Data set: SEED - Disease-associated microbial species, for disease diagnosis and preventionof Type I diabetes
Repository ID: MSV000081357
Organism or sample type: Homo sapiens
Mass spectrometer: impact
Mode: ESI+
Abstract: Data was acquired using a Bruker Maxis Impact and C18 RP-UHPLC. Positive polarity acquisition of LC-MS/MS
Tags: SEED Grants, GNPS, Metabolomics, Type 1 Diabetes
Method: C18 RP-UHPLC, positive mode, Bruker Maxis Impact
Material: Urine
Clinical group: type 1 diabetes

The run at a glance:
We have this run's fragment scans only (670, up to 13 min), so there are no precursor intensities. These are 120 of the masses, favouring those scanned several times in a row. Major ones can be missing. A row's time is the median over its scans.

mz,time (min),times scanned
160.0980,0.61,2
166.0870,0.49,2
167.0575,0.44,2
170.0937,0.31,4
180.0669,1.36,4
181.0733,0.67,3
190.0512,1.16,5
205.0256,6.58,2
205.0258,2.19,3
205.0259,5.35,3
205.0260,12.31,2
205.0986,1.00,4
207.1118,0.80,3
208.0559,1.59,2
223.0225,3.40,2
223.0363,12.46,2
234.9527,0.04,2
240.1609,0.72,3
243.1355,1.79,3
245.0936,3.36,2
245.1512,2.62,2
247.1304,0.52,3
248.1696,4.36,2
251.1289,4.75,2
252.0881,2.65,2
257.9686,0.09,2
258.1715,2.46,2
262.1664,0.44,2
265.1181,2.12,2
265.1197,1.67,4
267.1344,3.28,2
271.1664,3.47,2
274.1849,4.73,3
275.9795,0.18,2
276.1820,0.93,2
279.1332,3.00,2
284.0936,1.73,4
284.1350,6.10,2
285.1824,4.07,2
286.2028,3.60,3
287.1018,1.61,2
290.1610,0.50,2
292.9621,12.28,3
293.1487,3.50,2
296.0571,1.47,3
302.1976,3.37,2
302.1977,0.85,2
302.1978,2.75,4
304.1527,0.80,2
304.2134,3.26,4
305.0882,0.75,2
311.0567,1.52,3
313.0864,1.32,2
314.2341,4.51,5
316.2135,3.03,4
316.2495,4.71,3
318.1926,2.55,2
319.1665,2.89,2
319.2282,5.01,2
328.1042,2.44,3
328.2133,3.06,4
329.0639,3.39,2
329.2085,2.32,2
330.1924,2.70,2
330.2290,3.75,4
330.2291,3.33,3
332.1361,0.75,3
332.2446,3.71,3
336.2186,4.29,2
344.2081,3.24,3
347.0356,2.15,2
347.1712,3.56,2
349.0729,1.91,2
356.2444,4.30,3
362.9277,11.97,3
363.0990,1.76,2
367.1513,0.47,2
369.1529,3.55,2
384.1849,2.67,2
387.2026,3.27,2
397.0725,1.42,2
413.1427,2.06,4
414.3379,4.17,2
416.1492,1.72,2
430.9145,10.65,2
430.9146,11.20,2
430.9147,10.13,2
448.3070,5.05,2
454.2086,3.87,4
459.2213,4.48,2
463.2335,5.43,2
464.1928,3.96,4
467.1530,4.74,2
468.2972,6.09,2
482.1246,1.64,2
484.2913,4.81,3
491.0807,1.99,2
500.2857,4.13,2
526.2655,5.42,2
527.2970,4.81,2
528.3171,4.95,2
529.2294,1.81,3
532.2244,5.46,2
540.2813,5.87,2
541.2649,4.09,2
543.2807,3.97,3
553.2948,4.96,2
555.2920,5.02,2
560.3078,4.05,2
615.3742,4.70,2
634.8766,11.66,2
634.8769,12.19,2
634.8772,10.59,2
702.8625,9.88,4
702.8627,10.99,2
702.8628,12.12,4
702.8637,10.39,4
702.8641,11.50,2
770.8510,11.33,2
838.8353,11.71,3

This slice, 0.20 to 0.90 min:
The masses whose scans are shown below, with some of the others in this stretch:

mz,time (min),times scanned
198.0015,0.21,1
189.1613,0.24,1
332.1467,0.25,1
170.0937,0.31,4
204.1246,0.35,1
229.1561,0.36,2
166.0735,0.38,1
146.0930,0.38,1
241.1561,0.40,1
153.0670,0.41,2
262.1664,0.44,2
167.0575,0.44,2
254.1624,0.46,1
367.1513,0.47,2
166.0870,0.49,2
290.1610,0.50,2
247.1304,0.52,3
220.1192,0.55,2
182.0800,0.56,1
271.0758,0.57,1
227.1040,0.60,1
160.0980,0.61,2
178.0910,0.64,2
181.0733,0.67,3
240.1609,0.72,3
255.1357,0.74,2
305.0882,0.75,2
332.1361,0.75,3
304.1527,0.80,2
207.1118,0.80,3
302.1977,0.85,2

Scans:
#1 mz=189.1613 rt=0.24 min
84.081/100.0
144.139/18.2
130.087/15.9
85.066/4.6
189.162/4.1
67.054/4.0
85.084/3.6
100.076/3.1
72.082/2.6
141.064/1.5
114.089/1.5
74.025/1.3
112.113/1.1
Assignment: Neutral formula C9H20N2O2 ([M+H]+); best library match Nepsilon,nepsilon,nepsilon-trimethyllysine, SMILES C[N+](C)(C)CCCCC(N)C(=O)[O-]. Belongs to Organic acids and derivatives / Carboxylic acids and derivatives.
Assigned peaks: 67.054 C5H7+ | 74.025 C2H4NO2+ | 84.081 C5H10N+ | 85.066 C5H9O+ | 130.087 C6H12NO2+ | 144.139 C8H18NO+ | 189.162 C9H21N2O2+ (precursor)

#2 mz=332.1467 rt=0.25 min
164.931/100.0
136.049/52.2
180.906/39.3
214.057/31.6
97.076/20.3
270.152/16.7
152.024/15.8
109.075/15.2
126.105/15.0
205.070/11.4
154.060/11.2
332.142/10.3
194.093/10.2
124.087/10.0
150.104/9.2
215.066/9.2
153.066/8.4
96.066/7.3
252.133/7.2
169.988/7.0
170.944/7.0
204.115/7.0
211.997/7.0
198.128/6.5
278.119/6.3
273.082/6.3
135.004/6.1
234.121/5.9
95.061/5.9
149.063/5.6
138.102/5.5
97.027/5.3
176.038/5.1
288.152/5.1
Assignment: Ion formula C13H22N3O7+; adduct and structure open. A better scan would help confirm this.

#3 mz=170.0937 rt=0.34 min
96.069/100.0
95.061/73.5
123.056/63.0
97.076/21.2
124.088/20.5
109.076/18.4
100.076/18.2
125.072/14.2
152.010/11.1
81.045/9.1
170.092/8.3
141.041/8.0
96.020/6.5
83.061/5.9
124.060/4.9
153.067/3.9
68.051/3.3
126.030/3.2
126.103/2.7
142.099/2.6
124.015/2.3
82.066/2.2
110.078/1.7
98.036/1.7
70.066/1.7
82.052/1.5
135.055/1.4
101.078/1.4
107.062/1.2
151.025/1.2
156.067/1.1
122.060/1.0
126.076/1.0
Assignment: C7H11N3O2, [M+H]+: 3-methylhistidine or an isomer (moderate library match). Cn1cncc1CC(N)C(=O)O Alternative with the same formula: 1-Methyl-L-histidine (Cn1cnc(CC(N)C(=O)O)c1). (Organic acids and derivatives / Carboxylic acids and derivatives).
Assigned peaks: 68.051 C4H6N+ | 70.066 C4H8N+ | 81.045 C4H5N2+ | 82.066 C5H8N+ | 83.061 C4H7N2+ | 95.061 C5H7N2+ | 97.076 C5H9N2+ | 109.076 C6H9N2+ | 125.072 C6H9N2O+ | 126.103 C6H12N3+ | 135.055 C7H7N2O+ | 153.067 C7H9N2O2+ | 170.092 C7H12N3O2+ (precursor)

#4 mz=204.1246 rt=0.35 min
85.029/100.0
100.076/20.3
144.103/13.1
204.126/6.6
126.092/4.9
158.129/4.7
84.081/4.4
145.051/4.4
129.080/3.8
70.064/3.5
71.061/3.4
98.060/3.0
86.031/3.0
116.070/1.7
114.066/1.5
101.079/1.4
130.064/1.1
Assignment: Ion formula C9H18NO4+; adduct and structure open. Confidence 1.00.
Assigned peaks: 84.081 C5H10N+ | 85.029 C4H5O2+ | 100.076 C5H10NO+ | 126.092 C7H12NO+ | 144.103 C7H14NO2+ | 145.051 C6H9O4+ | 204.126 C9H18NO4+ (precursor)

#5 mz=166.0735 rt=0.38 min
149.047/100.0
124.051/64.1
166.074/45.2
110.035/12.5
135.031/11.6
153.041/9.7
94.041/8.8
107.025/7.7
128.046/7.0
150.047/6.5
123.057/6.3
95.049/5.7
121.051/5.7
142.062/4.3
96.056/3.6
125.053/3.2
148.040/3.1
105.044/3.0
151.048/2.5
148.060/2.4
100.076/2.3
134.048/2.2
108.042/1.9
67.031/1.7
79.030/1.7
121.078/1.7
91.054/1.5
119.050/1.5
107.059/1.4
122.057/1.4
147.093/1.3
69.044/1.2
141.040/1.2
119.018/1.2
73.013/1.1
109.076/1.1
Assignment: Level 3: C6H7N5O | [M+H]+ | 7-MeG or isomer | Cn1cnc2[nH]c(=N)nc(O)c21. Compound class: Organoheterocyclic compounds > Imidazopyrimidines.
Assigned peaks: 67.031 C3H3N2+ | 69.044 C3H5N2+ | 79.030 C4H3N2+ | 94.041 C4H4N3+ | 96.056 C4H6N3+ | 107.025 C5H3N2O+ | 121.051 C5H5N4+ | 124.051 C5H6N3O+ | 149.047 C6H5N4O+ | 166.074 C6H8N5O+ (precursor)

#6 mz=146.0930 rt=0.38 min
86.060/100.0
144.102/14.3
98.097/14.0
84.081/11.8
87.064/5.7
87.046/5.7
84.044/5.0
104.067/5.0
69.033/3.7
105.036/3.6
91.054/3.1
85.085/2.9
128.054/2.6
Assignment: C5H12N3O2+; most likely C5H11N3O2 as [M+H]+. No structure assigned. Confidence 0.98. Class: Carboxylic acids and derivatives.
Assigned peaks: 84.044 C4H6NO+ | 86.060 C4H8NO+
Candidates for C5H11N3O2 [M+H]+, with the chance of each: 4-guanidinobutanoic acid, NC(N)=NCCCC(=O)O 36% | 4-(hydrazinylmethylideneamino)butanoic acid, NN=CNCCCC(=O)O 7% | other 57%

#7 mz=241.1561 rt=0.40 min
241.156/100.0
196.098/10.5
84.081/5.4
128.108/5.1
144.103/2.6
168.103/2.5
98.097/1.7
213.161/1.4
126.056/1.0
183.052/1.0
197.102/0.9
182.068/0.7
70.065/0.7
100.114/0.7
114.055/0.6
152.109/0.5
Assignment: Ion formula C12H21N2O3+; adduct and structure open. Confidence 0.95.
Assigned peaks: 70.065 C4H8N+ | 84.081 C5H10N+ | 98.097 C6H12N+ | 114.055 C5H8NO2+ | 126.056 C6H8NO2+ | 128.108 C7H14NO+ | 144.103 C7H14NO2+ | 152.109 C9H14NO+ | 168.103 C9H14NO2+ | 196.098 C10H14NO3+ | 213.161 C11H21N2O2+ | 241.156 C12H21N2O3+ (precursor)

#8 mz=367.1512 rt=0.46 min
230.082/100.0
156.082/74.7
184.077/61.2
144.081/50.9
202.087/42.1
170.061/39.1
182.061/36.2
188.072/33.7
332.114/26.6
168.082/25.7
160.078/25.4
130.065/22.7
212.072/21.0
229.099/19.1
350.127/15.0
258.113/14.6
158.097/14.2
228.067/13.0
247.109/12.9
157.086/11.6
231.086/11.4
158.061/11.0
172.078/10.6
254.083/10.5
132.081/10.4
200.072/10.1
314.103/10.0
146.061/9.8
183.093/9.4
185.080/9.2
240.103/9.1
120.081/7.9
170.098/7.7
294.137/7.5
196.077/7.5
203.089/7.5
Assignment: Level 4: C17H22N2O7 | [M+H]+.
Assigned peaks: 120.081 C8H10N+ | 130.065 C9H8N+ | 132.081 C9H10N+ | 144.081 C10H10N+ | 146.061 C9H8NO+ | 156.082 C11H10N+ | 158.061 C10H8NO+ | 158.097 C11H12N+ | 168.082 C12H10N+ | 170.061 C11H8NO+ | 170.098 C12H12N+ | 172.078 C11H10NO+ | 182.061 C12H8NO+ | 183.093 C12H11N2+ | 184.077 C12H10NO+ | 188.072 C11H10NO2+ | 196.077 C13H10NO+ | 200.072 C12H10NO2+ | 202.087 C12H12NO2+ | 229.099 C13H13N2O2+ | 230.082 C13H12NO3+ | 240.103 C15H14NO2+ | 247.109 C13H15N2O3+ | 254.083 C15H12NO3+ | 258.113 C15H16NO3+ | 294.137 C15H20NO5+ | 314.103 C17H16NO5+ | 332.114 C17H18NO6+ | 350.127 C17H20NO7+

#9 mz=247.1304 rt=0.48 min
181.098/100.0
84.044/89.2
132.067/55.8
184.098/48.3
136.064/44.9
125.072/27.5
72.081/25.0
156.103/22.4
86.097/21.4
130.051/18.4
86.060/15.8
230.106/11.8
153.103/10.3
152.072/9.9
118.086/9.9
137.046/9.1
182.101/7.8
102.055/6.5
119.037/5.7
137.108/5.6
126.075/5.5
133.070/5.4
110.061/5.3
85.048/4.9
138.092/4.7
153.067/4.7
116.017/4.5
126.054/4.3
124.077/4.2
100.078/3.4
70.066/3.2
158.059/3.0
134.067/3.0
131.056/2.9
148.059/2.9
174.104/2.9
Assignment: C10H19N2O5+; most likely C10H18N2O5 as [M+H]+. No structure assigned. Confidence 0.98. Class: Carboxylic acids and derivatives.
Assigned peaks: 72.081 C4H10N+ | 84.044 C4H6NO+ | 86.060 C4H8NO+ | 86.097 C5H12N+ | 102.055 C4H8NO2+ | 110.061 C6H8NO+ | 118.086 C5H12NO2+ | 124.077 C7H10NO+ | 125.072 C6H9N2O+ | 130.051 C5H8NO3+ | 132.067 C5H10NO3+ | 136.064 C7H8N2O+• | 137.046 C4H9O5+ | 137.108 C8H13N2+ | 138.092 C8H12NO+ | 152.072 C8H10NO2+ | 153.067 C7H9N2O2+ | 153.103 C8H13N2O+ | 156.103 C8H14NO2+ | 181.098 C9H13N2O2+ | 184.098 C9H14NO3+
Candidates for C10H18N2O5 [M+H]+, with the chance of each: gamma-glutamylvaline, CC(C)C(NC(=O)CCC(N)C(=O)O)C(=O)O 23% | 2-amino-5-[[(1S)-1-carboxybutyl]amino]-5-oxopentanoic acid, CCCC(NC(=O)CCC(N)C(=O)O)C(=O)O 4% | other 73%

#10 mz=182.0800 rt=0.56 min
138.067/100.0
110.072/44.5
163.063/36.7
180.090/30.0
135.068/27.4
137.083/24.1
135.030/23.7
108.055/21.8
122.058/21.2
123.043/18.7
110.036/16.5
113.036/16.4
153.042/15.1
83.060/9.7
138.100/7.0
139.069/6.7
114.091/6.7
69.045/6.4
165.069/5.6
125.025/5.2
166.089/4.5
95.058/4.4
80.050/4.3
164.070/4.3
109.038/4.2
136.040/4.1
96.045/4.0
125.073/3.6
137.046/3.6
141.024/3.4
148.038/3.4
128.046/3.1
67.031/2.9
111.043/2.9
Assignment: C7H13NNaO3+; most likely C7H13NO3 as [M+Na]+. No structure assigned. This ion alone may not settle the call. Confidence 0.92.
Assigned peaks: 80.050 C5H6N+ | 96.045 C5H6NO+ | 110.036 C6H6O2+• | 122.058 C5H9NNaO+ | 123.043 C5H8NaO2+

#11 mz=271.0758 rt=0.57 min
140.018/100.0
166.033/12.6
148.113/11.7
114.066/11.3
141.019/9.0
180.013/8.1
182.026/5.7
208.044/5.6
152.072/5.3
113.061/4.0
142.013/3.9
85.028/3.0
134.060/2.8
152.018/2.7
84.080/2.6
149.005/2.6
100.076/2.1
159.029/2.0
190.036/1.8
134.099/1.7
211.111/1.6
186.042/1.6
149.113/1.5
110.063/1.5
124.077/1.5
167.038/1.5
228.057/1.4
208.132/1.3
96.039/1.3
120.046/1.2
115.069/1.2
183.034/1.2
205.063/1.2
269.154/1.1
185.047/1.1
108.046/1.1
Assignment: Likely 3-(Cystein-S-yl)paracetamol, CC(=O)Nc1ccc(O)c(SCC(N)C(=O)O)c1 (C11H14N2O4S, [M+H]+). Confidence 0.71. Class: Carboxylic acids and derivatives.
Assigned peaks: 113.061 C6H9O2+ | 140.018 C6H6NOS+ | 148.113 C10H14N+ | 152.072 C8H10NO2+ (piece *c1cc(NC(C)=O)ccc1O) | 166.033 C8H8NOS+ | 180.013 C8H6NO2S+ | 208.044 C10H10NO2S+
Candidates for C11H14N2O4S [M+H]+, with the chance of each: 3-(Cystein-S-yl)paracetamol, CC(=O)Nc1ccc(O)c(SCC(N)C(=O)O)c1 71% | other 29%

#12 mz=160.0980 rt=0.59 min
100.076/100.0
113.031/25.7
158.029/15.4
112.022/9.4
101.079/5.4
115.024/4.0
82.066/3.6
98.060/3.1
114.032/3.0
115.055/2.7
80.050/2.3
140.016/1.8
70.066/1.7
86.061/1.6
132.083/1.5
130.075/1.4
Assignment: Comes out with scan 10, and together they fit one molecule, C7H13NO3, as [M+Na]+ there and [M+H]+ here. So this ion is probably C7H14NO3+.
Assigned peaks: 100.076 C5H10NO+
Candidates for C7H13NO3 [M+H]+, with the chance of each: C2:0 N-Acyl 5-aminovaleric acid, CC(=O)NCCCCC(=O)O 38% | 3-morpholin-4-ylpropanoic acid, O=C(O)CCN1CCOCC1 4% | other 58%

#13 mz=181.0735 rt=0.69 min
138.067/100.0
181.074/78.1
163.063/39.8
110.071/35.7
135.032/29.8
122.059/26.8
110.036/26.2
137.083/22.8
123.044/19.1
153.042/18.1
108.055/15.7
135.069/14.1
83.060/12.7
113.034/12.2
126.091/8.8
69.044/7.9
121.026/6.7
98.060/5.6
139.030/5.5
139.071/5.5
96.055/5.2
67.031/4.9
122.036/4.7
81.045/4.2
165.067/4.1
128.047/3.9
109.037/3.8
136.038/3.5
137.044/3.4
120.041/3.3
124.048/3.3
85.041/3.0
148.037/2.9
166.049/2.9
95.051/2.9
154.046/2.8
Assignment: Formula C7H8N4O2, ion [M+H]+. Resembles Theobromine (Cn1cnc2c1c(=O)[nH]c(=O)n2C) but not peak for peak; possibly an isomer. (Organoheterocyclic compounds / Imidazopyrimidines).
Assigned peaks: 67.031 C3H3N2+ | 69.044 C3H5N2+ | 83.060 C4H7N2+ | 110.071 C5H8N3+ | 122.059 C5H6N4+• | 137.083 C6H9N4+ | 138.067 C6H8N3O+ | 163.063 C7H7N4O+ | 181.074 C7H9N4O2+ (precursor)

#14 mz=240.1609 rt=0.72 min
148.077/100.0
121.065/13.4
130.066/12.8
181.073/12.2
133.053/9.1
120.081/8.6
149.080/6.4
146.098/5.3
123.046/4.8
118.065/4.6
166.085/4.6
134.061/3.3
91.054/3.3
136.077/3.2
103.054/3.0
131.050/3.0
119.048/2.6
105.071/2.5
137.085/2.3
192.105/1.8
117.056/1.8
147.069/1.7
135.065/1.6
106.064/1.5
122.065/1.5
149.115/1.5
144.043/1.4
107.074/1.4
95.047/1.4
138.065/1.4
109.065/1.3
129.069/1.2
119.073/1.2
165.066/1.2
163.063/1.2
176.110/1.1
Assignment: [M+H]+ of C13H21NO3; best candidate, uncertain: Salbutamol, CC(C)(C)NCC(O)c1ccc(O)c(CO)c1. Some main peaks are unassigned, so the spectrum may be mixed.

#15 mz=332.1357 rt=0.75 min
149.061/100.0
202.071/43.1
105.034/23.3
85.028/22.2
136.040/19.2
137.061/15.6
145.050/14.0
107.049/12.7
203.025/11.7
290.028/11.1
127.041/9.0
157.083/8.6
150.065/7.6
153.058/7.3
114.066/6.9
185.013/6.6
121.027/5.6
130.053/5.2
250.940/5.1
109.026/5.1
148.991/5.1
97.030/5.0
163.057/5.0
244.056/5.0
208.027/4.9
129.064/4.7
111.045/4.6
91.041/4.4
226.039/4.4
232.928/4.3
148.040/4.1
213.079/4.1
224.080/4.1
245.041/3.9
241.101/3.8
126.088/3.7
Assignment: Small ions: 114.066 C4H8N3O+, 85.028 C4H5O2+. No formula scored well. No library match.

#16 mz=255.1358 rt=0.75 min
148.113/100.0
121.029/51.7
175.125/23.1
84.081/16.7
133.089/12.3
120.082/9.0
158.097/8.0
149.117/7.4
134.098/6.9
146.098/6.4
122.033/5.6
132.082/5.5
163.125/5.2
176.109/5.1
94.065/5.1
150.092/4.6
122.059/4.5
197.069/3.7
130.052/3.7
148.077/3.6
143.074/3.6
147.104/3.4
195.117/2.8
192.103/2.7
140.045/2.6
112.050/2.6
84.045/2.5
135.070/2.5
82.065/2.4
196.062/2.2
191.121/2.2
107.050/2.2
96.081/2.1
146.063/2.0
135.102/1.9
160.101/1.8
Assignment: C12H19N2O4+; most likely C12H18N2O4 as [M+H]+. No structure assigned. Confidence 0.87.
Assigned peaks: 84.081 C5H10N+ | 94.065 C6H8N+ | 120.082 C8H10N+ | 121.029 C7H5O2+ | 132.082 C9H10N+ | 133.089 C9H11N+• | 134.098 C9H12N+ | 146.098 C10H12N+ | 148.113 C10H14N+ | 150.092 C9H12NO+ | 158.097 C11H12N+ | 163.125 C10H15N2+ | 175.125 C11H15N2+ | 176.109 C11H14NO+

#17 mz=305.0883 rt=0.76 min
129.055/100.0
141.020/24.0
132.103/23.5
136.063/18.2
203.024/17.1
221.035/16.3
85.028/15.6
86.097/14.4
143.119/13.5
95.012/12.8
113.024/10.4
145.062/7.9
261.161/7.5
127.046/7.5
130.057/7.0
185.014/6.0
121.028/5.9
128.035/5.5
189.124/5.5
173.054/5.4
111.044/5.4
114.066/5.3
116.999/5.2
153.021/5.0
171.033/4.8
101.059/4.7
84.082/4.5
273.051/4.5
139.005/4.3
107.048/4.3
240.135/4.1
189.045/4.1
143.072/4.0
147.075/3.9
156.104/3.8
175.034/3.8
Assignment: Mass differences fit C6H8O6 to 129.055. Small ions: 141.020 C6H5O4+, 128.035 C5H6NO3+, 113.024 C5H5O3+, 86.097 C5H12N+, 85.028 C4H5O2+. No formula scored well. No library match.

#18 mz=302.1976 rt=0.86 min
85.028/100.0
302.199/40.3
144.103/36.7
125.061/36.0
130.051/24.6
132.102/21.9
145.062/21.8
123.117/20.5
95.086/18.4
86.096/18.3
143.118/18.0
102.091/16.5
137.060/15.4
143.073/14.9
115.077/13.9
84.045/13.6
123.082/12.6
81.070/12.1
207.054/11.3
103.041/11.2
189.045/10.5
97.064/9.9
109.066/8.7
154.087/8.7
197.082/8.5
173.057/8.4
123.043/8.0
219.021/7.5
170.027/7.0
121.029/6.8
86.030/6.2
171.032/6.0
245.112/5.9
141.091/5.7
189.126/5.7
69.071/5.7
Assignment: Level 3: CAR 8:1;O | C15H27NO5 | [M+H]+. Only the carbons, unsaturation and extra oxygens of the chain are known.
Assigned peaks: 69.071 C5H9+ | 81.070 C6H9+ | 84.045 C4H6NO+ | 85.028 C4H5O2+ | 86.096 C5H12N+ | 95.086 C7H11+ | 102.091 C5H12NO+ | 103.041 C7H5N+• | 109.066 C7H9O+ | 115.077 C6H11O2+ | 121.029 C7H5O2+ | 123.082 C8H11O+ | 123.117 C9H15+ | 125.061 C7H9O2+ | 130.051 C5H8NO3+ | 132.102 C6H14NO2+ | 137.060 C8H9O2+ | 141.091 C8H13O2+ | 143.073 C10H9N+• | 144.103 C7H14NO2+ | 154.087 C8H12NO2+ | 302.199 C15H28NO5+ (precursor)

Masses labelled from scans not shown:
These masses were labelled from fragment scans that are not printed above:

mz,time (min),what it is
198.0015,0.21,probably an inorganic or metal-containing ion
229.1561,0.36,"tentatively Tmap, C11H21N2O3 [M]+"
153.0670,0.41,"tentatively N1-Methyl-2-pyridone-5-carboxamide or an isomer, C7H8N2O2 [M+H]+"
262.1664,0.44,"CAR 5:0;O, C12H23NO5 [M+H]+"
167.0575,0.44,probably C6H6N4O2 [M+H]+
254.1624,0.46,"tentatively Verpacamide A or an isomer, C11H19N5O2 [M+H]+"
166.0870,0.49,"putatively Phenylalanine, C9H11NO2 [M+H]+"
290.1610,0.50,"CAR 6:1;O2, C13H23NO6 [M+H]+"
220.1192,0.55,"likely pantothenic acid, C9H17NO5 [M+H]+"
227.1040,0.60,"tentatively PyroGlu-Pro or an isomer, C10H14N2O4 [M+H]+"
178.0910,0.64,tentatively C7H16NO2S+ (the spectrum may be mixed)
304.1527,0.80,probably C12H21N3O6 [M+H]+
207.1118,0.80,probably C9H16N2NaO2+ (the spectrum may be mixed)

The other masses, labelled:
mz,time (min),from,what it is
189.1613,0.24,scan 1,"putatively Nepsilon,nepsilon,nepsilon-trimethyllysine, C9H20N2O2 [M+H]+"
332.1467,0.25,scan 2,probably C13H22N3O7+
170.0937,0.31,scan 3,"tentatively 3-methylhistidine or an isomer, C7H11N3O2 [M+H]+"
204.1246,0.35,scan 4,C9H18NO4+
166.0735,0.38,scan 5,"tentatively 7-MeG or an isomer, C6H7N5O [M+H]+"
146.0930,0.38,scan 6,probably C5H11N3O2 [M+H]+
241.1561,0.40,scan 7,C12H21N2O3+
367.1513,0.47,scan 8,probably C17H22N2O7 [M+H]+
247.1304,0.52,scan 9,probably C10H18N2O5 [M+H]+
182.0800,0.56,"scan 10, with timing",probably [M+Na]+ of the molecule that gives 160.0980 (C7H13NO3)
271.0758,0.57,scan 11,"likely 3-(Cystein-S-yl)paracetamol, C11H14N2O4S [M+H]+"
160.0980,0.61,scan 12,probably C7H13NO3 [M+H]+
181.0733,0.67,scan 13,"tentatively Theobromine or an isomer, C7H8N4O2 [M+H]+"
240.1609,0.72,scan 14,"tentatively Salbutamol, C13H21NO3 [M+H]+ (the spectrum may be mixed)"
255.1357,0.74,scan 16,probably C12H18N2O4 [M+H]+
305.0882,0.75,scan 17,no label
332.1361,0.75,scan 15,no label
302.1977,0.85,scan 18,"CAR 8:1;O, C15H27NO5 [M+H]+"

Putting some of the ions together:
- At 0.61 min, 2 masses probably come from one molecule, C7H13NO3: 160.0980 [M+H]+ and 182.0800 [M+Na]+.